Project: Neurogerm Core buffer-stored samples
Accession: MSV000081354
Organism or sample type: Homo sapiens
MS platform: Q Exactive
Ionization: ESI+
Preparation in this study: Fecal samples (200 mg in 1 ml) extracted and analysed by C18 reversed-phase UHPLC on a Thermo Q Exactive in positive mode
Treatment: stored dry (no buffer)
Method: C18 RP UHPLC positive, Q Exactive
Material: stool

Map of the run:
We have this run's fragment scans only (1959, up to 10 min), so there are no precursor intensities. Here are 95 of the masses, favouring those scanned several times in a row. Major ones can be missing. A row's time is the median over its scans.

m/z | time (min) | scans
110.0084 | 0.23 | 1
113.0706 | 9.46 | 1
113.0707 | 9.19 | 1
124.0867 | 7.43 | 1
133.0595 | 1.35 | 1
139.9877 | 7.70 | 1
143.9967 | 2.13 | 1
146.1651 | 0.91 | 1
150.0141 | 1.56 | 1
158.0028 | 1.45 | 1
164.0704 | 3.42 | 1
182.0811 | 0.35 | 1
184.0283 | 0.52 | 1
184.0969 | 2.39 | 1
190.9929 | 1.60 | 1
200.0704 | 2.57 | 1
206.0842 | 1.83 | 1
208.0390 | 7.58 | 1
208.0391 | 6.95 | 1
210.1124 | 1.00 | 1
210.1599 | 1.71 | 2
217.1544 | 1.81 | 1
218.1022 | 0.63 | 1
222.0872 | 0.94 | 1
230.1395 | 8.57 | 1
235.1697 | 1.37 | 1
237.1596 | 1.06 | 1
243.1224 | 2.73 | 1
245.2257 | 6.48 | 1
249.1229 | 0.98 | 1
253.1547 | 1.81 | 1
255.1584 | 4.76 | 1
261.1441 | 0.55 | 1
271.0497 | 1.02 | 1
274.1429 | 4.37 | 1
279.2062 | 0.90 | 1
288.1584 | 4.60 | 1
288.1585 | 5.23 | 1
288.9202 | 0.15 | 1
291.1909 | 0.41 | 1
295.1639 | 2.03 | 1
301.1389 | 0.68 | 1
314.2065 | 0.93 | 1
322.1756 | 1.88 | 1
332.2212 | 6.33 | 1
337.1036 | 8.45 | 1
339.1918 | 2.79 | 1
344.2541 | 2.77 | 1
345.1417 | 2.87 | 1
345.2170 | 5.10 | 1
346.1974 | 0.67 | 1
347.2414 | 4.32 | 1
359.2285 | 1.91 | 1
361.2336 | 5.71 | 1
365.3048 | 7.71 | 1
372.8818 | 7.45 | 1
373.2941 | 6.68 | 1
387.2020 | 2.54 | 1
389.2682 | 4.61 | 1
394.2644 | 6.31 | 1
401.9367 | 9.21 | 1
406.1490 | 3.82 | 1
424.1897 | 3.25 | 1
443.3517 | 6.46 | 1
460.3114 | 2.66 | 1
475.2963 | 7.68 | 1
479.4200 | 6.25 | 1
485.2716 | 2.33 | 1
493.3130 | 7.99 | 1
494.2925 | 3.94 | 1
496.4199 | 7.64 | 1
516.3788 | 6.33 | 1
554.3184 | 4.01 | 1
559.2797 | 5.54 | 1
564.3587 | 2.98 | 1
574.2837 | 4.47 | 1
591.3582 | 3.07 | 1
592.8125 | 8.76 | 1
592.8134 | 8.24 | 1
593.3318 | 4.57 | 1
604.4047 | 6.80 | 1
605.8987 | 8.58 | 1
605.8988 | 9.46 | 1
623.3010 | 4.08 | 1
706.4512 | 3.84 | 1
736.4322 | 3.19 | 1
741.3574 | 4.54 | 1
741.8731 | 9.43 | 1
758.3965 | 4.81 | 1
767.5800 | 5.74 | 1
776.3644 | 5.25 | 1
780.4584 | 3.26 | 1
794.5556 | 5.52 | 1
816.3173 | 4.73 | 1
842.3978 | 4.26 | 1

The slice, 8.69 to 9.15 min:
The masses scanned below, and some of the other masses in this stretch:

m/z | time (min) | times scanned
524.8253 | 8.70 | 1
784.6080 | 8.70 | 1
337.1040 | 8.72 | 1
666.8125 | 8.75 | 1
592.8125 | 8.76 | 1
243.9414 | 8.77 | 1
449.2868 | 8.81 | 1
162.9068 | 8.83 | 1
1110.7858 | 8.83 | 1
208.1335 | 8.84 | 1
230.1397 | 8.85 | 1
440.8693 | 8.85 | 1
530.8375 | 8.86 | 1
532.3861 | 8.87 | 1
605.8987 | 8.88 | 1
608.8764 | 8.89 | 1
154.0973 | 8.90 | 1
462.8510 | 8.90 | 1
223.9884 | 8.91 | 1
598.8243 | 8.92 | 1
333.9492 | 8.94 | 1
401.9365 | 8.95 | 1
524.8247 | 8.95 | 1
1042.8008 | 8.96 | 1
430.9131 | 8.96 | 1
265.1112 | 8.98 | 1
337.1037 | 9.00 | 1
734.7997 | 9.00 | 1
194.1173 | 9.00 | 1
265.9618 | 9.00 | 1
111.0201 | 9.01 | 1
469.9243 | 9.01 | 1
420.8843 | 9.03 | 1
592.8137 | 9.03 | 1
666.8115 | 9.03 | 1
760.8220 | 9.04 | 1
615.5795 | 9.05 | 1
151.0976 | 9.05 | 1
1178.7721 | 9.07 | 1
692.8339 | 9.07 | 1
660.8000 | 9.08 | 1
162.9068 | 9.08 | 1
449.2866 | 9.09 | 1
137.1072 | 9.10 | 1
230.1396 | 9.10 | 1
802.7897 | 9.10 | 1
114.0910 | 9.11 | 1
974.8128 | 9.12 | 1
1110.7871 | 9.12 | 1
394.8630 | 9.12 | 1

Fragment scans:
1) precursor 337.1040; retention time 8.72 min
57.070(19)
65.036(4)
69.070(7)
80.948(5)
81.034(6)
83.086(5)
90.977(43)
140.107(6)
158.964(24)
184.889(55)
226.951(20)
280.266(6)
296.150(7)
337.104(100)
Small ions: 83.086 C6H11+, 81.034 C5H5O+, 69.070 C5H9+, 57.070 C4H9+.

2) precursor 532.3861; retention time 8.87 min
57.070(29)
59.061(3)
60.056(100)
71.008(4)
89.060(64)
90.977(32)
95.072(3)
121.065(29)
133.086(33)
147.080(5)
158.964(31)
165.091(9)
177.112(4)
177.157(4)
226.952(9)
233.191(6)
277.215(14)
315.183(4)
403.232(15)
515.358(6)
[M+NH4]+ of C28H50O8, probably CC(C)(C)CC(C)(C)c1ccc(OCCOCCOCCOCCOCCOCCOCCO)cc1. Confidence 0.72.
Possible structures for C28H50O8 [M+NH4]+ (probability): 72% CC(C)(C)CC(C)(C)c1ccc(OCCOCCOCCOCCOCCOCCOCCO)cc1; 3% CCCCCCCCc1ccc(OCCOCCOCCOCCOCCOCCOCCO)cc1; 25% not listed
Peaks: 57.070: C4H9+; 121.065: C8H9O+; 147.080: C10H11O+; 165.091: C10H13O2+; 233.191: C16H25O+; 277.215: C18H29O2+; 403.232: C20H35O8+; 515.358: C28H51O8+

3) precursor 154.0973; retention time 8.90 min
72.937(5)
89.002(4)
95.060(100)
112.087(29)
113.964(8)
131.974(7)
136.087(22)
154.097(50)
Tentatively N-Acetylhistamine, CC(=O)NCCc1c[nH]cn1 or a related isomer (C7H11N3O, [M+H]+). Confidence 0.56.
Possible structures for C7H11N3O [M+H]+ (probability): 47% N-Acetylhistamine, CC(=O)NCCc1c[nH]cn1; 53% not listed
Peaks: 95.060: C5H7N2+; 112.087: C5H10N3+; 136.087: C7H10N3+; 154.097: C7H12N3O+ precursor

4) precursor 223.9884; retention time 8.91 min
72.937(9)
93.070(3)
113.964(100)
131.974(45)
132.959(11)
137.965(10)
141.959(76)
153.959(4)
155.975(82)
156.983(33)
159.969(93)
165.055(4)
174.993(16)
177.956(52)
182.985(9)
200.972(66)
Reads as inorganic or metal-containing ion. Confidence 0.80.

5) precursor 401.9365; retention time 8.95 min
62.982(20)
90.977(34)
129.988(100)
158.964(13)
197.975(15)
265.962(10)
Reads as inorganic or metal-containing ion. Confidence 0.80.

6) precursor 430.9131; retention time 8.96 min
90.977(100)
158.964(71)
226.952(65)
Reads as salt cluster ion. Confidence 0.84.

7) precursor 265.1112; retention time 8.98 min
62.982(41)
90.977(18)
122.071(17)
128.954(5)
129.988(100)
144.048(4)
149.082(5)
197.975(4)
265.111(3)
Tentatively Thiamine, Cc1ncc(C[n+]2csc(CCO)c2C)c(N)n1 (C12H17N4OS, [M]+). Confidence 0.62.
Possible structures for C12H17N4OS [M]+ (probability): 62% Thiamine, Cc1ncc(C[n+]2csc(CCO)c2C)c(N)n1; 38% not listed
Peaks: 122.071: C6H8N3+; 144.048: C6H10NOS+; 149.082: C7H9N4+; 265.111: C12H17N4OS+ precursor

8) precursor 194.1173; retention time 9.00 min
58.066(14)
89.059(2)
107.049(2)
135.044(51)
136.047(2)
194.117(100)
Tentatively (4-carboxyphenyl)methyl-trimethylazanium, C[N+](C)(C)Cc1ccc(C(=O)O)cc1 (C11H16NO2, [M]+). Confidence 0.58.
Possible structures for C11H16NO2 [M]+ (probability): 58% (4-carboxyphenyl)methyl-trimethylazanium, C[N+](C)(C)Cc1ccc(C(=O)O)cc1; 6% (3-carboxyphenyl)methyl-trimethylazanium, C[N+](C)(C)Cc1cccc(C(=O)O)c1; 36% not listed
Peaks: 58.066: C3H8N+; 135.044: C8H7O2+; 194.117: C11H16NO2+ precursor

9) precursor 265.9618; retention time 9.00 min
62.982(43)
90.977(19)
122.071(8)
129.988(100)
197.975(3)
Reads as inorganic or metal-containing ion. Confidence 0.80.

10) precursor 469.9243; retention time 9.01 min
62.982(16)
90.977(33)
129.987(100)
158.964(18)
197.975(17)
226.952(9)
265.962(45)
Reads as inorganic or metal-containing ion. Confidence 0.80.

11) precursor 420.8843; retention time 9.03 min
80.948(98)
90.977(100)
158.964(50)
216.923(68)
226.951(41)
Reads as inorganic or metal-containing ion. Confidence 0.80.

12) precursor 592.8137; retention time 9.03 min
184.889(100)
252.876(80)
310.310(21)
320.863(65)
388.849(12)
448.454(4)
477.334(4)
Reads as inorganic or metal-containing ion. Confidence 0.80.

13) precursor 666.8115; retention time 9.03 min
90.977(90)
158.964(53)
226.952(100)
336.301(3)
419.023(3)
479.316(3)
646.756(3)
Reads as inorganic or metal-containing ion. Confidence 0.80.

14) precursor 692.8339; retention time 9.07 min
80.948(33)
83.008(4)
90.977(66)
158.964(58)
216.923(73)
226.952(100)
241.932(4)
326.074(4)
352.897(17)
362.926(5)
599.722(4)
Reads as inorganic or metal-containing ion. Confidence 0.80.

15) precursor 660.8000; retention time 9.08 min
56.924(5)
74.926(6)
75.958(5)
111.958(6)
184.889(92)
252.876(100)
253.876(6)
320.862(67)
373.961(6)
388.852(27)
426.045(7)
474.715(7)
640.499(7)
Reads as inorganic or metal-containing ion. Confidence 0.80.

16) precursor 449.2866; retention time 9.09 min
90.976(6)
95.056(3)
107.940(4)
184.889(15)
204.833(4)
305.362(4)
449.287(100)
Ion formula C24H42NaO6+; adduct and structure open. Another ion of the same compound would help confirm this.

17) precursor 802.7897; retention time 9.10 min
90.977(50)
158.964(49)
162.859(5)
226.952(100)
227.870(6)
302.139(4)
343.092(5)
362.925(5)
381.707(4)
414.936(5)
Likely salt cluster ion: C9H13O20Cl2Na11K+. Confidence 0.70.

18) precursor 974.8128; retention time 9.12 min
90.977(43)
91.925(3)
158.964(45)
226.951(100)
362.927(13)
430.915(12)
Reads as salt cluster ion. Confidence 0.88.

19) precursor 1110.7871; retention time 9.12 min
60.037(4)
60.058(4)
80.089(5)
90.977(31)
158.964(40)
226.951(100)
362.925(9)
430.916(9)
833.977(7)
Reads as salt cluster ion. Confidence 0.89.

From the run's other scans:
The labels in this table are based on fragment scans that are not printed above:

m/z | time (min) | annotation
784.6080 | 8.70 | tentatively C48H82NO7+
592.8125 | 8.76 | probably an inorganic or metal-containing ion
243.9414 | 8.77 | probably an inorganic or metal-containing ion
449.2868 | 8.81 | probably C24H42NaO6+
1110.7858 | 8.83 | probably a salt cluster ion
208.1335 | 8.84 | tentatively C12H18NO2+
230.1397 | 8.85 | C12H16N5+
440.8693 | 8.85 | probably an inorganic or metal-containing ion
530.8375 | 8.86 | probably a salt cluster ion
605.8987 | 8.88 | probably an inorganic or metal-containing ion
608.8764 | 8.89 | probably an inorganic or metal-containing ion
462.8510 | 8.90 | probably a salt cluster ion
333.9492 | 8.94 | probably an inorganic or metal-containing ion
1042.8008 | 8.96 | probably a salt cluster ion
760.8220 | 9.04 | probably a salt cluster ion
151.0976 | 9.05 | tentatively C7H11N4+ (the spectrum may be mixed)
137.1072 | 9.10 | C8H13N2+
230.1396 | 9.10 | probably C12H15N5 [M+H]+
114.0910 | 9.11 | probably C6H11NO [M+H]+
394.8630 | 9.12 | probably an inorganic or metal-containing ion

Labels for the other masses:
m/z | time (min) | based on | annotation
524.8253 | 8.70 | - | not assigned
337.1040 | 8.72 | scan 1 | not assigned
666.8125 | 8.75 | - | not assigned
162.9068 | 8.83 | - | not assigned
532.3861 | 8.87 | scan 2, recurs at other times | likely CC(C)(C)CC(C)(C)c1ccc(OCCOCCOCCOCCOCCOCCOCCO)cc1, C28H50O8 [M+NH4]+, usually a lab contaminant (perhaps background, or a peak's tail)
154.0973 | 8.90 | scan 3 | tentatively N-Acetylhistamine or an isomer, C7H11N3O [M+H]+
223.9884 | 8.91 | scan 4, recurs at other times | probably an inorganic or metal-containing ion (perhaps background, or a peak's tail)
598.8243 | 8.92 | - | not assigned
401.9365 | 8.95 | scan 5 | probably an inorganic or metal-containing ion
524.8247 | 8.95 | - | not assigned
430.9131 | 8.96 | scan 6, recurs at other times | probably a salt cluster ion (perhaps background, or a peak's tail)
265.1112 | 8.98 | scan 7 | tentatively Thiamine, C12H17N4OS [M]+
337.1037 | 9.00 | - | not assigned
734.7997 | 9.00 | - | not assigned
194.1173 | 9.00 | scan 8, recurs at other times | tentatively (4-carboxyphenyl)methyl-trimethylazanium, C11H16NO2 [M]+, usually a lab contaminant (perhaps background, or a peak's tail)
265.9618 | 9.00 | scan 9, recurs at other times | probably an inorganic or metal-containing ion (perhaps background, or a peak's tail)
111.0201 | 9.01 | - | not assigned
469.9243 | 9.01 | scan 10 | probably an inorganic or metal-containing ion
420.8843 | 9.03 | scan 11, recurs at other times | probably an inorganic or metal-containing ion (perhaps background, or a peak's tail)
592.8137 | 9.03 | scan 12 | probably an inorganic or metal-containing ion
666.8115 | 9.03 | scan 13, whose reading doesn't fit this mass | not assigned
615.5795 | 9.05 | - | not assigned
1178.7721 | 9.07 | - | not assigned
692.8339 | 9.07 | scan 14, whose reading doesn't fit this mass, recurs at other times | not assigned (perhaps background, or a peak's tail)
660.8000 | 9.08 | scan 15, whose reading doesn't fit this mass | not assigned
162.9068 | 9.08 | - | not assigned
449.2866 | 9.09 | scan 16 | probably C24H42NaO6+
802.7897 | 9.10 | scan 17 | probably a salt cluster ion
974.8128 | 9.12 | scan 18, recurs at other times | probably a salt cluster ion (perhaps background, or a peak's tail)
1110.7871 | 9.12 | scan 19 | probably a salt cluster ion